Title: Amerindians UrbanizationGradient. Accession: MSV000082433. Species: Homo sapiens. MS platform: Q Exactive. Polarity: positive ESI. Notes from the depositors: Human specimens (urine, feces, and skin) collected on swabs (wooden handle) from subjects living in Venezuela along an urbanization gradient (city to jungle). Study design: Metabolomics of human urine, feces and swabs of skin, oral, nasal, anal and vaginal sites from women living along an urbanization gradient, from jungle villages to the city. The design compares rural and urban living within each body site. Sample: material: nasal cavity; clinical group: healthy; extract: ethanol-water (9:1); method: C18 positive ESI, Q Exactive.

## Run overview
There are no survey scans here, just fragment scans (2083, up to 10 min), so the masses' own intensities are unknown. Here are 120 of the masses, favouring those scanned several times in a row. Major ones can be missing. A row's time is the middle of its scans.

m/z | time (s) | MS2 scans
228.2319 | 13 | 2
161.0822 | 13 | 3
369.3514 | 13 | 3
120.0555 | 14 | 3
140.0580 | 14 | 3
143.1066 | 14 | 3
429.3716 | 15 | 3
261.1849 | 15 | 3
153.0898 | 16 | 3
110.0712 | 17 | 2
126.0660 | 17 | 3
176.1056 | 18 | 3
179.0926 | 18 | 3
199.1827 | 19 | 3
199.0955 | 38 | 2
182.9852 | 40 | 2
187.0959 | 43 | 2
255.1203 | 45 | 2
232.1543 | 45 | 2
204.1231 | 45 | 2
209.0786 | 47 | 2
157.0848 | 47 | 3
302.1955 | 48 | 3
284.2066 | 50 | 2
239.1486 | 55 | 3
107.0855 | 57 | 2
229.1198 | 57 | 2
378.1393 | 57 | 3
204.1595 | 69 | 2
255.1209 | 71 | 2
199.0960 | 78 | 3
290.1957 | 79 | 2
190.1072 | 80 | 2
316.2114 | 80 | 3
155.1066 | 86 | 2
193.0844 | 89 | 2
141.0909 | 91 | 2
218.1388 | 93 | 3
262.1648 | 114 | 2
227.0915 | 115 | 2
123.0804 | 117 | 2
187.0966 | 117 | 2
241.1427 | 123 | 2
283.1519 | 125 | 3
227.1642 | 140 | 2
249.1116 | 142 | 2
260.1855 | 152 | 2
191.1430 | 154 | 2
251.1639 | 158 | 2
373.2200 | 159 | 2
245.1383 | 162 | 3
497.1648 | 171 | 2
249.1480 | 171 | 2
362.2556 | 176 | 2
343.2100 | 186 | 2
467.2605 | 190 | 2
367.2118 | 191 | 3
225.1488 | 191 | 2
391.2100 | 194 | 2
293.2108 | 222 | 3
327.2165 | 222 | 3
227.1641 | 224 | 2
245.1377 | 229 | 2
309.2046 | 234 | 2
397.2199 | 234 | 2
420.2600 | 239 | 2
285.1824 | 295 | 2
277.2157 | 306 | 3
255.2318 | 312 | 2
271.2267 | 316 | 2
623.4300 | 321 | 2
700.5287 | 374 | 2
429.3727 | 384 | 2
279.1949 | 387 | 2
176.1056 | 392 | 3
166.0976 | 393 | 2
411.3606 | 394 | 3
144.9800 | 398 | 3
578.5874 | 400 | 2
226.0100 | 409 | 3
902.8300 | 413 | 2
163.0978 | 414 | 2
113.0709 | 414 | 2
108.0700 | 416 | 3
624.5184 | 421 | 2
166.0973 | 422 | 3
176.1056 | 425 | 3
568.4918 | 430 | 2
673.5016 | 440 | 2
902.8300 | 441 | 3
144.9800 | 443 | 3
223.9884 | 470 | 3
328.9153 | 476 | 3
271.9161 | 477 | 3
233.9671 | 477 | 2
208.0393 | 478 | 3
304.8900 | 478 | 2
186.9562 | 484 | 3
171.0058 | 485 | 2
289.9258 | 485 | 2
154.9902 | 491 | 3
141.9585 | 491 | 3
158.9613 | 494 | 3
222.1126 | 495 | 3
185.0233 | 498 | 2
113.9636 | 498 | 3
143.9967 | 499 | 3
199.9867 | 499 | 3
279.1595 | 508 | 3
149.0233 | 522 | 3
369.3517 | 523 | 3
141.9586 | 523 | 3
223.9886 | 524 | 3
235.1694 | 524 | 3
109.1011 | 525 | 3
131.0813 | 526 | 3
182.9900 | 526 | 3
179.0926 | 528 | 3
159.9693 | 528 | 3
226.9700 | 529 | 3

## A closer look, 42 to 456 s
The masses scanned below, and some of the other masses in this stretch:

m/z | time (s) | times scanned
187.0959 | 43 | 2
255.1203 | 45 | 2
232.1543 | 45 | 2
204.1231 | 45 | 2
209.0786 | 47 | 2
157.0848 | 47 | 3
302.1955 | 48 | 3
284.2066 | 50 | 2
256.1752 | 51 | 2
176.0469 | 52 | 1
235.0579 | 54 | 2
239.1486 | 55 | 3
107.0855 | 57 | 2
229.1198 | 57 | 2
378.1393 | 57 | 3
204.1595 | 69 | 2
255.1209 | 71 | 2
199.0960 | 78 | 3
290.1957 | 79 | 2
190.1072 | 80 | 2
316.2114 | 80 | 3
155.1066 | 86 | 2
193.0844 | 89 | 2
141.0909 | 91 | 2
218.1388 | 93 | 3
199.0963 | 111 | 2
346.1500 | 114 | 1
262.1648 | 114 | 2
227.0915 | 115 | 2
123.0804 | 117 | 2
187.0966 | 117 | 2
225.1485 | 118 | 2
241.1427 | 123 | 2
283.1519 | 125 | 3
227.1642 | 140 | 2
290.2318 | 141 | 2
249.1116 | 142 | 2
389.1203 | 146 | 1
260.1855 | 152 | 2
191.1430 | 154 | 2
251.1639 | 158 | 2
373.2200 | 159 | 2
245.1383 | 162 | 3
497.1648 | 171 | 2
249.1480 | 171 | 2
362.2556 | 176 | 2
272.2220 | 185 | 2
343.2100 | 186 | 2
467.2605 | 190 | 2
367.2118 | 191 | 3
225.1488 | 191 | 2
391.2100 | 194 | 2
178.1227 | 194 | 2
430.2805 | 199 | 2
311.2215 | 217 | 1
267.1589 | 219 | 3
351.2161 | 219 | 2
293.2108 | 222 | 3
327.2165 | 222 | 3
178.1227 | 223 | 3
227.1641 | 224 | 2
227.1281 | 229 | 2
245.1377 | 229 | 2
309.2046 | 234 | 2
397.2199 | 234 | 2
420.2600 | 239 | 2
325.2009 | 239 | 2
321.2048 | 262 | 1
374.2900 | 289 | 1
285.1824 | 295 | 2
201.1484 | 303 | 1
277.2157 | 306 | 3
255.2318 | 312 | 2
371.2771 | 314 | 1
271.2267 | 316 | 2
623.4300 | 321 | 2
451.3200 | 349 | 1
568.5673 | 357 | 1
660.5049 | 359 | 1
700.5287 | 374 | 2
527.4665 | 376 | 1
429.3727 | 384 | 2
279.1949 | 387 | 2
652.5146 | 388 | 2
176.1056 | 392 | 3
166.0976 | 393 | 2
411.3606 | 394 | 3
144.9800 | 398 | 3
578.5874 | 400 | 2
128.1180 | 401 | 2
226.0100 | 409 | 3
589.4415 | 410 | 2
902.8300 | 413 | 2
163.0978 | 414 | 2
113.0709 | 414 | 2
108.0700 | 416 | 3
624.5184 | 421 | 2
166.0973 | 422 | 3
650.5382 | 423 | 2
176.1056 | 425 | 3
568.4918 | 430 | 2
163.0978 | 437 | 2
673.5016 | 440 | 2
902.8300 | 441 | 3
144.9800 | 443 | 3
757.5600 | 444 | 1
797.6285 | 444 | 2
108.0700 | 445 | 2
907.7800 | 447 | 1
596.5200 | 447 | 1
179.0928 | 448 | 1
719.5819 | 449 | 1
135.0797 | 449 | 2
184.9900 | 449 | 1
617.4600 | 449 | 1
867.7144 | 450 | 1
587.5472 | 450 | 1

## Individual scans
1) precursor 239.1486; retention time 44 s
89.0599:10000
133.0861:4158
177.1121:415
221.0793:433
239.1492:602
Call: Likely pentaethylene glycol, OCCOCCOCCOCCOCCO (C10H22O6, [M+H]+). Estimated probability 0.88.
Possible structures for C10H22O6 [M+H]+ (probability): pentaethylene glycol, OCCOCCOCCOCCOCCO, p=88% | not listed, p=12%
Peaks: 239.1492 C10H23O6+ precursor | 177.1121 C8H17O4+ from *CCOCCOCCOCCO | 89.0599 C4H9O2+ from *CCOCCO

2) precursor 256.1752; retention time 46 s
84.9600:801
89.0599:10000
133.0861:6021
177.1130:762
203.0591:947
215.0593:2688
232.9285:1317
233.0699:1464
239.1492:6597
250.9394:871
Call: Appears at about the same time as scan 1, and the two masses fit one molecule, C10H22O6, as [M+H]+ there and [M+NH4]+ here. [M+NH4]+ of C10H22O6; best candidate, uncertain: pentaethylene glycol, OCCOCCOCCOCCOCCO. Estimated probability 0.53. Class: Organooxygen compounds.
Possible structures for C10H22O6 [M+NH4]+ (probability): pentaethylene glycol, OCCOCCOCCOCCOCCO, p=53% | not listed, p=47%
Peaks: 239.1492 C10H23O6+ loss of NH3 | 177.1130 C8H17O4+ | 89.0599 C4H9O2+

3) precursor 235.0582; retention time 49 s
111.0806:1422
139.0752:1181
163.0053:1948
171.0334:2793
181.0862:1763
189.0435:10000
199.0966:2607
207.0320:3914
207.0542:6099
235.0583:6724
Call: Ion formula probably C10H12NaO5+. This scan alone may not settle the call. Much of the strong signal is not assigned to this ion.

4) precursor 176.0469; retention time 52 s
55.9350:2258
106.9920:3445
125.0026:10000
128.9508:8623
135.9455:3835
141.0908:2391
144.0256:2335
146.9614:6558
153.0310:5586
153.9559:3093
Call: Formula: undetermined. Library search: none.

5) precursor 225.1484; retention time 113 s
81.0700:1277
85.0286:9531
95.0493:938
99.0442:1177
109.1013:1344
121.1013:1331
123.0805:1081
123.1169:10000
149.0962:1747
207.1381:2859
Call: Composition C13H21O3+; not identified further. Estimated probability 1.00.
Peaks: 207.1381 C13H19O2+ loss of H2O | 149.0962 C10H13O+ loss of C3H8O2 | 123.1169 C9H15+ | 109.1013 C8H13+ | 99.0442 C5H7O2+ | 95.0493 C6H7O+ | 85.0286 C4H5O2+ | 81.0700 C6H9+

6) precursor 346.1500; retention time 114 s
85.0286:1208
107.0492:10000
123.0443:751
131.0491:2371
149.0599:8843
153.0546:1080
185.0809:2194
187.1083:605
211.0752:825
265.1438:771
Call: C15H24NO8+; most likely C15H20O8 as [M+NH4]+. No structure assigned. Estimated probability 0.95.
Peaks: 211.0752 C14H11O2+ | 185.0809 C9H13O4+ | 153.0546 C8H9O3+ | 149.0599 C9H9O2+ | 131.0491 C9H7O+ | 123.0443 C7H7O2+ | 107.0492 C7H7O+ | 85.0286 C4H5O2+

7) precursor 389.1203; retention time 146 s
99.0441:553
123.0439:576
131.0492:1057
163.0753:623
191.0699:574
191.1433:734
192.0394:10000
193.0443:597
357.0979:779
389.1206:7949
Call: C18H22NaO8+; most likely C18H22O8 as [M+Na]+. No structure assigned. Estimated probability 0.93.
Peaks: 389.1206 C18H22NaO8+ precursor | 192.0394 C8H9NaO4+• | 191.1433 C13H19O+ | 191.0699 C11H11O3+ | 163.0753 C10H11O2+ | 131.0492 C9H7O+ | 123.0439 C7H7O2+ | 99.0441 C5H7O2+

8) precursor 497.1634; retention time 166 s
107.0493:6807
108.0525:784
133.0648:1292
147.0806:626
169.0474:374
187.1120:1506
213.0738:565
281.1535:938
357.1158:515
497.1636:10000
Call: C21H30NaO12+; most likely C21H30O12 as [M+Na]+. No structure assigned. Estimated probability 0.98.
Peaks: 497.1636 C21H30NaO12+ precursor | 357.1158 C14H22NaO9+ | 281.1535 C19H21O2+ | 213.0738 C8H14NaO5+ | 187.1120 C13H15O+ | 169.0474 C6H10NaO4+ | 147.0806 C10H11O+ | 133.0648 C9H9O+ | 107.0493 C7H7O+

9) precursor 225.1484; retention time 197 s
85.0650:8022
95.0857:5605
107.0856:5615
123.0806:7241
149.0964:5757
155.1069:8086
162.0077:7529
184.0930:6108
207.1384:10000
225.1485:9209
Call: Composition C13H21O3+; not identified further. Estimated probability 1.00.
Peaks: 225.1485 C13H21O3+ precursor | 207.1384 C13H19O2+ loss of H2O | 155.1069 C9H15O2+ loss of C4H6O | 149.0964 C10H13O+ loss of C3H8O2 | 107.0856 C8H11+ | 95.0857 C7H11+ | 85.0650 C5H9O+

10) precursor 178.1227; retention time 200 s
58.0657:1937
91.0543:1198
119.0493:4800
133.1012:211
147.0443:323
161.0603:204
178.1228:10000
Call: Composition C11H16NO+; not identified further. Estimated probability 1.00.
Possible structures for C11H16NO [M]+ (probability): (2-formylphenyl)methyl-trimethylazanium, C[N+](C)(C)Cc1ccccc1C=O, p=16% | trimethyl(phenacyl)azanium, C[N+](C)(C)CC(=O)c1ccccc1, p=9% | (3-formylphenyl)methyl-trimethylazanium, C[N+](C)(C)Cc1cccc(C=O)c1, p=6% | not listed, p=69%
Peaks: 178.1228 C11H16NO+ precursor | 119.0493 C8H7O+ loss of C3H9N | 91.0543 C7H7+ loss of C4H9NO | 58.0657 C3H8N+

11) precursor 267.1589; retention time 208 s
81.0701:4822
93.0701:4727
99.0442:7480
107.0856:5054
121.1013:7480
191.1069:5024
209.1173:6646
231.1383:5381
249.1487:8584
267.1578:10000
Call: Composition C15H23O4+; not identified further. Estimated probability 1.00.
Peaks: 267.1578 C15H23O4+ precursor | 249.1487 C15H21O3+ loss of H2O | 231.1383 C15H19O2+ loss of 2 H2O | 209.1173 C12H17O3+ loss of C3H6O | 191.1069 C12H15O2+ loss of C3H8O2 | 107.0856 C8H11+ | 99.0442 C5H7O2+ | 93.0701 C7H9+ | 81.0701 C6H9+

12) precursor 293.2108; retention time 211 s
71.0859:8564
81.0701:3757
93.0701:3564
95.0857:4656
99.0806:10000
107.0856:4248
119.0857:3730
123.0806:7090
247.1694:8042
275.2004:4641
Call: Composition C18H29O3+; not identified further. Estimated probability 1.00.
Peaks: 275.2004 C18H27O2+ loss of H2O | 247.1694 C16H23O2+ loss of C2H6O | 119.0857 C9H11+ | 107.0856 C8H11+ | 99.0806 C6H11O+ | 95.0857 C7H11+ | 93.0701 C7H9+ | 81.0701 C6H9+ | 71.0859 C5H11+

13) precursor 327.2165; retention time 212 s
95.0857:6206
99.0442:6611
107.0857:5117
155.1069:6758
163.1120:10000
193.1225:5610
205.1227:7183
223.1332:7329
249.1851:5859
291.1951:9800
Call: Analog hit: FA 18:3;O2 | [M+H-H2O]+ | delta +34.0055 | +H2O2. Ion formula C18H31O5+. The scaffold is a hypothesis.
Peaks: 223.1332 C13H19O3+ | 193.1225 C12H17O2+ | 163.1120 C11H15O+ | 155.1069 C9H15O2+ | 107.0857 C8H11+ | 95.0857 C7H11+

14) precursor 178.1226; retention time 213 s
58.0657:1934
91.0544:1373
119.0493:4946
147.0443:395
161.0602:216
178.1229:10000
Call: Composition C11H16NO+; not identified further. Estimated probability 1.00.
Possible structures for C11H16NO [M]+ (probability): (3-formylphenyl)methyl-trimethylazanium, C[N+](C)(C)Cc1cccc(C=O)c1, p=30% | (2-formylphenyl)methyl-trimethylazanium, C[N+](C)(C)Cc1ccccc1C=O, p=27% | trimethyl(phenacyl)azanium, C[N+](C)(C)CC(=O)c1ccccc1, p=16% | (4-formylphenyl)methyl-trimethylazanium, C[N+](C)(C)Cc1ccc(C=O)cc1, p=4% | not listed, p=23%
Peaks: 178.1229 C11H16NO+ precursor | 119.0493 C8H7O+ loss of C3H9N | 91.0544 C7H7+ loss of C4H9NO | 58.0657 C3H8N+

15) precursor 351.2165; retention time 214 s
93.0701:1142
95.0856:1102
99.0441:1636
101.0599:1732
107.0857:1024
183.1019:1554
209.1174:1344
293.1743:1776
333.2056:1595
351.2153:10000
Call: Composition C20H31O5+; not identified further. Estimated probability 1.00.
Peaks: 351.2153 C20H31O5+ precursor | 333.2056 C20H29O4+ loss of H2O | 293.1743 C17H25O4+ loss of C3H6O | 209.1174 C12H17O3+ | 183.1019 C10H15O3+ | 107.0857 C8H11+ | 101.0599 C5H9O2+ | 99.0441 C5H7O2+ | 95.0856 C7H11+ | 93.0701 C7H9+

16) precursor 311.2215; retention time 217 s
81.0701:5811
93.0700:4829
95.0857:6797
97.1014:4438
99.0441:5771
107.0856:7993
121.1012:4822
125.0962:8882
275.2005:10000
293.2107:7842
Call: Composition C18H31O4+; not identified further. Estimated probability 1.00. Class: Fatty Acyls.
Peaks: 293.2107 C18H29O3+ loss of H2O | 275.2005 C18H27O2+ loss of 2 H2O | 107.0856 C8H11+ | 99.0441 C5H7O2+ | 97.1014 C7H13+ | 95.0857 C7H11+ | 93.0700 C7H9+ | 81.0701 C6H9+

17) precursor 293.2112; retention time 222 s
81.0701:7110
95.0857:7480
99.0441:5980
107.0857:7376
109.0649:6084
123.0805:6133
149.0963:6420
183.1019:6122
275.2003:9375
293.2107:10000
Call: Composition C18H29O3+; not identified further. Estimated probability 1.00. Class: Fatty Acyls.
Peaks: 293.2107 C18H29O3+ precursor | 275.2003 C18H27O2+ loss of H2O | 183.1019 C10H15O3+ | 149.0963 C10H13O+ | 109.0649 C7H9O+ | 107.0857 C8H11+ | 99.0441 C5H7O2+ | 95.0857 C7H11+ | 81.0701 C6H9+

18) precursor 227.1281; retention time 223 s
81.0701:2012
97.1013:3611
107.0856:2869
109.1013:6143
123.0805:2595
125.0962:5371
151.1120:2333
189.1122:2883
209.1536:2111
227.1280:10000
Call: Composition C12H19O4+; not identified further. May be an in-source fragment. Estimated probability 0.99.
Peaks: 227.1280 C12H19O4+ precursor | 189.1122 C9H17O4+ loss of C3H2 | 151.1120 C10H15O+ loss of C2H4O3 | 109.1013 C8H13+ | 107.0856 C8H11+ | 97.1013 C7H13+ | 81.0701 C6H9+

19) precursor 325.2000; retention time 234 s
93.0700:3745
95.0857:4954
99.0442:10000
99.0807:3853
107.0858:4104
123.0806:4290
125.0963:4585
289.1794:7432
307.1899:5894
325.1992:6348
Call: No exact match. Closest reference: FA 18:3;O2 ([M+H-H2O]+ 293.2111), shifted by +31.9898 (+O2). Ion formula C18H29O5+. The scaffold is a hypothesis.
Peaks: 325.1992 C18H29O5+ precursor | 307.1899 C18H27O4+ loss of H2O | 107.0858 C8H11+ | 99.0807 C6H11O+ | 99.0442 C5H7O2+ | 95.0857 C7H11+ | 93.0700 C7H9+

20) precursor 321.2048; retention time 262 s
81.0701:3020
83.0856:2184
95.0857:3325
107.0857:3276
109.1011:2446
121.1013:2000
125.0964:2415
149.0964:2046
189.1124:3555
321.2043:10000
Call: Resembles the [M+H-2H2O]+ spectrum of FA 18:2;O3 (m/z 293.2111); the precursor differs by +CO. Ion formula C19H29O4+. The scaffold is a hypothesis.
Peaks: 321.2043 C19H29O4+ precursor | 189.1124 C9H17O4+ | 149.0964 C10H13O+ | 109.1011 C8H13+ | 107.0857 C8H11+ | 95.0857 C7H11+ | 83.0856 C6H11+ | 81.0701 C6H9+

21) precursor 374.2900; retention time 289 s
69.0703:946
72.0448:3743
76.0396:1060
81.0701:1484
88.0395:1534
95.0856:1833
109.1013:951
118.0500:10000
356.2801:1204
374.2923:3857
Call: C20H40NO5+; most likely C20H39NO5 as [M+H]+. No structure assigned. Estimated probability 0.85.
Peaks: 374.2923 C20H40NO5+ precursor | 356.2801 C20H38NO4+ loss of H2O | 118.0500 C4H8NO3+ | 109.1013 C8H13+ | 95.0856 C7H11+ | 88.0395 C3H6NO2+ | 81.0701 C6H9+ | 76.0396 C2H6NO2+ | 72.0448 C3H6NO+ | 69.0703 C5H9+

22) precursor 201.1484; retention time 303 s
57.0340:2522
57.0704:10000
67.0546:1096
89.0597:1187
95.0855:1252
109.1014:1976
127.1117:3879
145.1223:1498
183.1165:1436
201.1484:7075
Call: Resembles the [M+H-H2O]+ spectrum of MG 12:0 (m/z 257.2111); the precursor differs by -C4H8. That gives C11H21O3+. The formula is firmer than the structure.
Peaks: 201.1484 C11H21O3+ precursor | 145.1223 C8H17O2+ loss of C3H4O | 127.1117 C8H15O+ loss of C3H6O2 | 109.1014 C8H13+ loss of C3H8O3 | 95.0855 C7H11+ | 67.0546 C5H7+ | 57.0704 C4H9+ | 57.0340 C3H5O+

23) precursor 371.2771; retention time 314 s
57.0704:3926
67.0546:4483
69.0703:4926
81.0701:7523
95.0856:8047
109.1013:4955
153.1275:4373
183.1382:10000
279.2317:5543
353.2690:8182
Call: Level 3: related to MG 18:1, with +O -H2 (+13.9793 Da). Ion C21H39O5+, neutral C21H38O5. The formula is firmer than the structure.
Peaks: 353.2690 C21H37O4+ loss of H2O | 279.2317 C18H31O2+ loss of C3H8O3 | 153.1275 C10H17O+ | 109.1013 C8H13+ | 95.0856 C7H11+ | 81.0701 C6H9+ | 69.0703 C5H9+ | 67.0546 C5H7+ | 57.0704 C4H9+

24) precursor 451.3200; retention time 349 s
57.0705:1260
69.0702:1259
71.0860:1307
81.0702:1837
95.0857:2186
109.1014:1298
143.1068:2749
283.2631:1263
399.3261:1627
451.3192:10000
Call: Precursor ion composition C30H43O3+; no structure assigned.
Peaks: 451.3192 C30H43O3+ precursor | 283.2631 C18H35O2+ | 143.1068 C8H15O2+ | 109.1014 C8H13+ | 95.0857 C7H11+ | 81.0702 C6H9+ | 71.0860 C5H11+ | 69.0702 C5H9+ | 57.0705 C4H9+

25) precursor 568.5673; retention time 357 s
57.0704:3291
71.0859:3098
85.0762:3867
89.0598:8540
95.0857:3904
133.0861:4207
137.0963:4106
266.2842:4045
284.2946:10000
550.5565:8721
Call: C36H74NO3+; most likely C36H73NO3 as [M+H]+. No structure assigned. Estimated probability 1.00.
Peaks: 550.5565 C36H72NO2+ loss of H2O | 284.2946 C18H38NO+ | 266.2842 C18H36N+ | 137.0963 C9H13O+ | 95.0857 C7H11+ | 71.0859 C5H11+ | 57.0704 C4H9+

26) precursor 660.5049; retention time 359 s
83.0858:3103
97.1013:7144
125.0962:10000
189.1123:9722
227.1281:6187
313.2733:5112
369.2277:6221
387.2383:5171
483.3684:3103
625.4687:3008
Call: Composition C36H70NO9+; not identified further. Estimated probability 1.00.
Peaks: 625.4687 C36H65O8+ loss of H2O + NH3 | 483.3684 C28H51O6+ | 387.2383 C20H35O7+ | 313.2733 C19H37O3+ | 227.1281 C12H19O4+ | 189.1123 C9H17O4+ | 97.1013 C7H13+ | 83.0858 C6H11+

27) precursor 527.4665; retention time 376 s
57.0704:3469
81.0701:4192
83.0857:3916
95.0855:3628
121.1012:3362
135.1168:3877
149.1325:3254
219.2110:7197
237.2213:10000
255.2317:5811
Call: C32H63O5+; most likely C32H62O5 as [M+H]+. No structure assigned. Estimated probability 0.95.
Peaks: 255.2317 C16H31O2+ | 237.2213 C16H29O+ | 219.2110 C16H27+ | 149.1325 C11H17+ | 135.1168 C10H15+ | 95.0855 C7H11+ | 83.0857 C6H11+ | 81.0701 C6H9+ | 57.0704 C4H9+

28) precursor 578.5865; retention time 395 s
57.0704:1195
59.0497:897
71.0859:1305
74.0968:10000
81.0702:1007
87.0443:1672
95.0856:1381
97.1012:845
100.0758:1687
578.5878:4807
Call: Formula only (level 4): ion C38H76NO2+; adduct uncertain.
Peaks: 578.5878 C38H76NO2+ precursor | 100.0758 C5H10NO+ | 97.1012 C7H13+ | 95.0856 C7H11+ | 87.0443 C4H7O2+ | 81.0702 C6H9+ | 74.0968 C4H12N+ | 71.0859 C5H11+ | 59.0497 C3H7O+ | 57.0704 C4H9+

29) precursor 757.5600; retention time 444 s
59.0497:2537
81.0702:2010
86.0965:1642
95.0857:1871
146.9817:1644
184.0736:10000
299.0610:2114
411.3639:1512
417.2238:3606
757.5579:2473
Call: By mass alone: 95.0857 C7H11+, 86.0965 C5H12N+, 81.0702 C6H9+, 59.0497 C3H7O+. Formula: undetermined. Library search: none.

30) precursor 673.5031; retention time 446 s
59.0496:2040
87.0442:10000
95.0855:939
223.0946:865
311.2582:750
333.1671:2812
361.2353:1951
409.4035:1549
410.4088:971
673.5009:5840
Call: By mass alone: 95.0855 C7H11+, 87.0442 C4H7O2+, 59.0496 C3H7O+. Formula: undetermined. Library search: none.

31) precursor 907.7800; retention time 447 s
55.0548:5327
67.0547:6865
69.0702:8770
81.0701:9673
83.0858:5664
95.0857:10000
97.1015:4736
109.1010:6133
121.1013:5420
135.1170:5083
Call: By mass alone: 135.1170 C10H15+, 109.1010 C8H13+, 97.1015 C7H13+, 95.0857 C7H11+, 83.0858 C6H11+, 81.0701 C6H9+, 69.0702 C5H9+, 67.0547 C5H7+, 55.0548 C4H7+. Formula: undetermined. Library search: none.

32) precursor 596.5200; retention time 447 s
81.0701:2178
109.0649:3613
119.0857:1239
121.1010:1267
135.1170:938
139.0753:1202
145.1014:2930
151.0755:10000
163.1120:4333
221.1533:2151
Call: By mass alone: 163.1120 C11H15O+, 145.1014 C11H13+, 135.1170 C10H15+, 119.0857 C9H11+, 81.0701 C6H9+. Formula: undetermined. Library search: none.

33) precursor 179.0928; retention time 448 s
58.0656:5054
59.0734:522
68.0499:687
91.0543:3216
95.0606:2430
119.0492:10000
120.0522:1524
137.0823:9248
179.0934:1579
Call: Composition C8H11N4O+; not identified further. Estimated probability 0.99.
Peaks: 179.0934 C8H11N4O+ precursor | 137.0823 C6H9N4+ loss of C2H2O | 95.0606 C5H7N2+ loss of C3H4N2O | 68.0499 C4H6N+ | 58.0656 C3H8N+

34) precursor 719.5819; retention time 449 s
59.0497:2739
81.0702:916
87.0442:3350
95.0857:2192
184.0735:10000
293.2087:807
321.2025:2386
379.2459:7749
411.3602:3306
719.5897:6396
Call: By mass alone: 95.0857 C7H11+, 87.0442 C4H7O2+, 81.0702 C6H9+, 59.0497 C3H7O+. Formula: undetermined. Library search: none.

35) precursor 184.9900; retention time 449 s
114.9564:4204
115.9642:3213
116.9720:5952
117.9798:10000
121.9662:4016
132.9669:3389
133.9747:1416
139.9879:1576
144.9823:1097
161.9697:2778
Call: Likely inorganic or metal-containing ion. Estimated probability 0.80.

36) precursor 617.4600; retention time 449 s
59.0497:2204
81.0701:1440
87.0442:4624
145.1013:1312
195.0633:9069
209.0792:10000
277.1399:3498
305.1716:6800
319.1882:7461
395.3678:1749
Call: By mass alone: 145.1013 C11H13+, 87.0442 C4H7O2+, 81.0701 C6H9+, 59.0497 C3H7O+. Formula: undetermined. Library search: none.

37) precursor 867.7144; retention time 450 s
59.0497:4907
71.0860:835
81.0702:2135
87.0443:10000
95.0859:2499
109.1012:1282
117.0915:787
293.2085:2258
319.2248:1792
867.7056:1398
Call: By mass alone: 117.0915 C6H13O2+, 109.1012 C8H13+, 95.0859 C7H11+, 87.0443 C4H7O2+, 81.0702 C6H9+, 71.0860 C5H11+, 59.0497 C3H7O+. Formula: undetermined. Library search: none.

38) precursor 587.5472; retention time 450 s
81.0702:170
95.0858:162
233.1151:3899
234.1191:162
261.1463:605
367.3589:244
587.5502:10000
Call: Ion formula probably C36H72N2NaO2+. Another ion of the same compound would help confirm this.

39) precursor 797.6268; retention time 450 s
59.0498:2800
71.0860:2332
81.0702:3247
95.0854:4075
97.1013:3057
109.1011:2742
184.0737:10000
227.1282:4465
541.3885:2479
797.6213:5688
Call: By mass alone: 109.1011 C8H13+, 97.1013 C7H13+, 95.0854 C7H11+, 81.0702 C6H9+, 71.0860 C5H11+, 59.0498 C3H7O+. Formula: undetermined. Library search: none.

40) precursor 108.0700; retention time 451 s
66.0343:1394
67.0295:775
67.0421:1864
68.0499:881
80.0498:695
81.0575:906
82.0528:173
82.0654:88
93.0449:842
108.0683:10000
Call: By mass alone: 93.0449 C5H5N2+, 80.0498 C5H6N+, 68.0499 C4H6N+, 67.0295 C3H3N2+, 66.0343 C4H4N+. Formula: undetermined. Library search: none.

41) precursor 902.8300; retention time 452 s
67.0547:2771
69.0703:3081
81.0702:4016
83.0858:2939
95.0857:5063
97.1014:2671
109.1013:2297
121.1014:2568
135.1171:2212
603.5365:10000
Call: By mass alone: 135.1171 C10H15+, 109.1013 C8H13+, 97.1014 C7H13+, 95.0857 C7H11+, 83.0858 C6H11+, 81.0702 C6H9+, 69.0703 C5H9+, 67.0547 C5H7+. Formula: undetermined. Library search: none.

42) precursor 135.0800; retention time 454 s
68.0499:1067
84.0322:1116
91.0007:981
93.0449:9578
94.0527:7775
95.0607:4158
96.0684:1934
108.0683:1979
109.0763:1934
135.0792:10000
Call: Neutral losses: HCN to 108.0683. By mass alone: 95.0607 C5H7N2+, 93.0449 C5H5N2+, 68.0499 C4H6N+. Formula: undetermined. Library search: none.

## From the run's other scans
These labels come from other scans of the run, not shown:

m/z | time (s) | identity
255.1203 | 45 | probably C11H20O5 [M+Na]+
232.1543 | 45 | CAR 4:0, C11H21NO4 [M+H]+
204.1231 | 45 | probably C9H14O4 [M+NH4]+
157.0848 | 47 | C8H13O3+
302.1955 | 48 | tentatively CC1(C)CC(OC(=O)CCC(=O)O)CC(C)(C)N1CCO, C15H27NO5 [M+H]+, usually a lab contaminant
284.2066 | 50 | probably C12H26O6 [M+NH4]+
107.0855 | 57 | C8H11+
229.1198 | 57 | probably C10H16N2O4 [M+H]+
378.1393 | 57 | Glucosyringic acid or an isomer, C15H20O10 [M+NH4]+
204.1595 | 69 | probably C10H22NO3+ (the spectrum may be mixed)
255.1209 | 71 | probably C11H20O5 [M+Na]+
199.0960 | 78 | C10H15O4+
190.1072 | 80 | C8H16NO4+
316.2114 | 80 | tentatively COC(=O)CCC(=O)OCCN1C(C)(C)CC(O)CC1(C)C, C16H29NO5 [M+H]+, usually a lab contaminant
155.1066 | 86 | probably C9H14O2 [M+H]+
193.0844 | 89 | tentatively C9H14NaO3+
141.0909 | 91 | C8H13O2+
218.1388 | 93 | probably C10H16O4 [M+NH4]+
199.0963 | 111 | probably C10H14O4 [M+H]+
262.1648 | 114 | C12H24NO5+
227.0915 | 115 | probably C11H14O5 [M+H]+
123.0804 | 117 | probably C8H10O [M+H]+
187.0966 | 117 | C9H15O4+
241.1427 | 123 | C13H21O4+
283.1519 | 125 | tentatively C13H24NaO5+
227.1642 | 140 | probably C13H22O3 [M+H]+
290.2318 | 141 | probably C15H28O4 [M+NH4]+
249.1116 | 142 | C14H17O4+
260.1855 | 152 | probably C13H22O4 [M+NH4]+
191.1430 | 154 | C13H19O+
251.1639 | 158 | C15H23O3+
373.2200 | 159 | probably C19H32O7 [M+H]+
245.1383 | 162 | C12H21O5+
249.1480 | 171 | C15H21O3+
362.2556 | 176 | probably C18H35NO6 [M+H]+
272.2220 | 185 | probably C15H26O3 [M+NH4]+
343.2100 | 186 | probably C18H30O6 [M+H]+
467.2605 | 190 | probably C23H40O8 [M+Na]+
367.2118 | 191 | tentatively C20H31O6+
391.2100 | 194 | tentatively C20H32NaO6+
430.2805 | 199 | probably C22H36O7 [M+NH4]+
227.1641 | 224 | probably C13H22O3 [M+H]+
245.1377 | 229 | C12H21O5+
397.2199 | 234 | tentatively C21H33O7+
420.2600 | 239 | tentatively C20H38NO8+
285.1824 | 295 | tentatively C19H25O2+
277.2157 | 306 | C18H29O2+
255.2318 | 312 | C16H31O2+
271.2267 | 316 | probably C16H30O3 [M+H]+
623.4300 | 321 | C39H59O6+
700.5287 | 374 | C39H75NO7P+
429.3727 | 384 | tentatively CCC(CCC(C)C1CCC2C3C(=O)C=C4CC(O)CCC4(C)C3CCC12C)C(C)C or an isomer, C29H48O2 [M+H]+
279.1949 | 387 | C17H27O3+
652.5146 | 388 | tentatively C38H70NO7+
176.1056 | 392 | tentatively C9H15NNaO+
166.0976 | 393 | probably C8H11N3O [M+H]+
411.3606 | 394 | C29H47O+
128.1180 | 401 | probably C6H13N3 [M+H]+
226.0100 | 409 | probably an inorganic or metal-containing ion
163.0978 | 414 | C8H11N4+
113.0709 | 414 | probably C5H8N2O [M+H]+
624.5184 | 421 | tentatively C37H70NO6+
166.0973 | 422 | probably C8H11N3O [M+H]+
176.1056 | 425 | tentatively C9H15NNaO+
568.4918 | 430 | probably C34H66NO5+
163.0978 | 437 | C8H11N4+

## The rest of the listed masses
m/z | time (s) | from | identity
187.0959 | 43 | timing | probably [M+H]+ of the molecule that gives 204.1231 (C9H14O4)
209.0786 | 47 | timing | probably [M+Na]+ of the molecule that gives 204.1231 (C9H14O4)
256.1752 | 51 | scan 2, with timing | probably [M+NH4]+ of the molecule that gives 239.1486 (likely pentaethylene glycol), usually a lab contaminant
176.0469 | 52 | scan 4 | unassigned
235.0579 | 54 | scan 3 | tentatively C10H12NaO5+ (the spectrum may be mixed)
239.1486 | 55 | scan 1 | likely pentaethylene glycol, C10H22O6 [M+H]+, usually a lab contaminant
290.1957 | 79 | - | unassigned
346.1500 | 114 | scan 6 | probably C15H20O8 [M+NH4]+
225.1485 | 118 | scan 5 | C13H21O3+
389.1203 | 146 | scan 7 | probably C18H22O8 [M+Na]+
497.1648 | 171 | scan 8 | probably C21H30O12 [M+Na]+
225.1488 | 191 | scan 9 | C13H21O3+
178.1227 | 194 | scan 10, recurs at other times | C11H16NO+ (perhaps background, or a peak's tail)
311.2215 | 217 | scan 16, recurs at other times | C18H31O4+ (perhaps background, or a peak's tail)
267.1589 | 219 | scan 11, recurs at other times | C15H23O4+ (perhaps background, or a peak's tail)
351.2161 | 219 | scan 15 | C20H31O5+
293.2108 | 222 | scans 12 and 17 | C18H29O3+
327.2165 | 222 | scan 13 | C18H31O5+
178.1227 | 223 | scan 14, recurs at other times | C11H16NO+ (perhaps background, or a peak's tail)
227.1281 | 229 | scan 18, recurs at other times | C12H19O4+ (perhaps background, or a peak's tail)
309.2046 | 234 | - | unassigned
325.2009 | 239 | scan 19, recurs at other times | C18H29O5+ (perhaps background, or a peak's tail)
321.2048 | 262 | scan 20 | C19H29O4+
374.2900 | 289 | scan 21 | probably C20H39NO5 [M+H]+
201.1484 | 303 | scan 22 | C11H21O3+
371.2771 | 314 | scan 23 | C21H39O5+
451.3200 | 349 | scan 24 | C30H43O3+
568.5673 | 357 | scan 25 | probably C36H73NO3 [M+H]+
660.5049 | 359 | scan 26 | C36H70NO9+
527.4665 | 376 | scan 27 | probably C32H62O5 [M+H]+
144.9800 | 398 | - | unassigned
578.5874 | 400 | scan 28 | C38H76NO2+
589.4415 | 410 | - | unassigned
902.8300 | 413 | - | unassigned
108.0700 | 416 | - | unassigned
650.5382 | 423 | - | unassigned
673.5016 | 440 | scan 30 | unassigned
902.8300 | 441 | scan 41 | unassigned
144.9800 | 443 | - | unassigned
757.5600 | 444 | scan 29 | unassigned
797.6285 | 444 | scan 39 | unassigned
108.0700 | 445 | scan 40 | unassigned
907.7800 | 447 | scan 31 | unassigned
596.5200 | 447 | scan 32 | unassigned
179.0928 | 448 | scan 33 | C8H11N4O+
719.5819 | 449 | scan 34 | unassigned
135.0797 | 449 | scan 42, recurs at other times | unassigned (perhaps background, or a peak's tail)
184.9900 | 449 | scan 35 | probably an inorganic or metal-containing ion
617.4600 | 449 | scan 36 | unassigned
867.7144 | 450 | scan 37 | unassigned
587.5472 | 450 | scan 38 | tentatively C36H72N2NaO2+

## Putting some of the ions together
- At 45 s, 3 masses probably come from one molecule, C9H14O4: 204.1231 [M+NH4]+, 187.0959 [M+H]+ and 209.0786 [M+Na]+.
- At 55 s, 2 masses probably come from one molecule, likely pentaethylene glycol (C10H22O6), usually a lab contaminant: 239.1486 [M+H]+ and 256.1752 [M+NH4]+.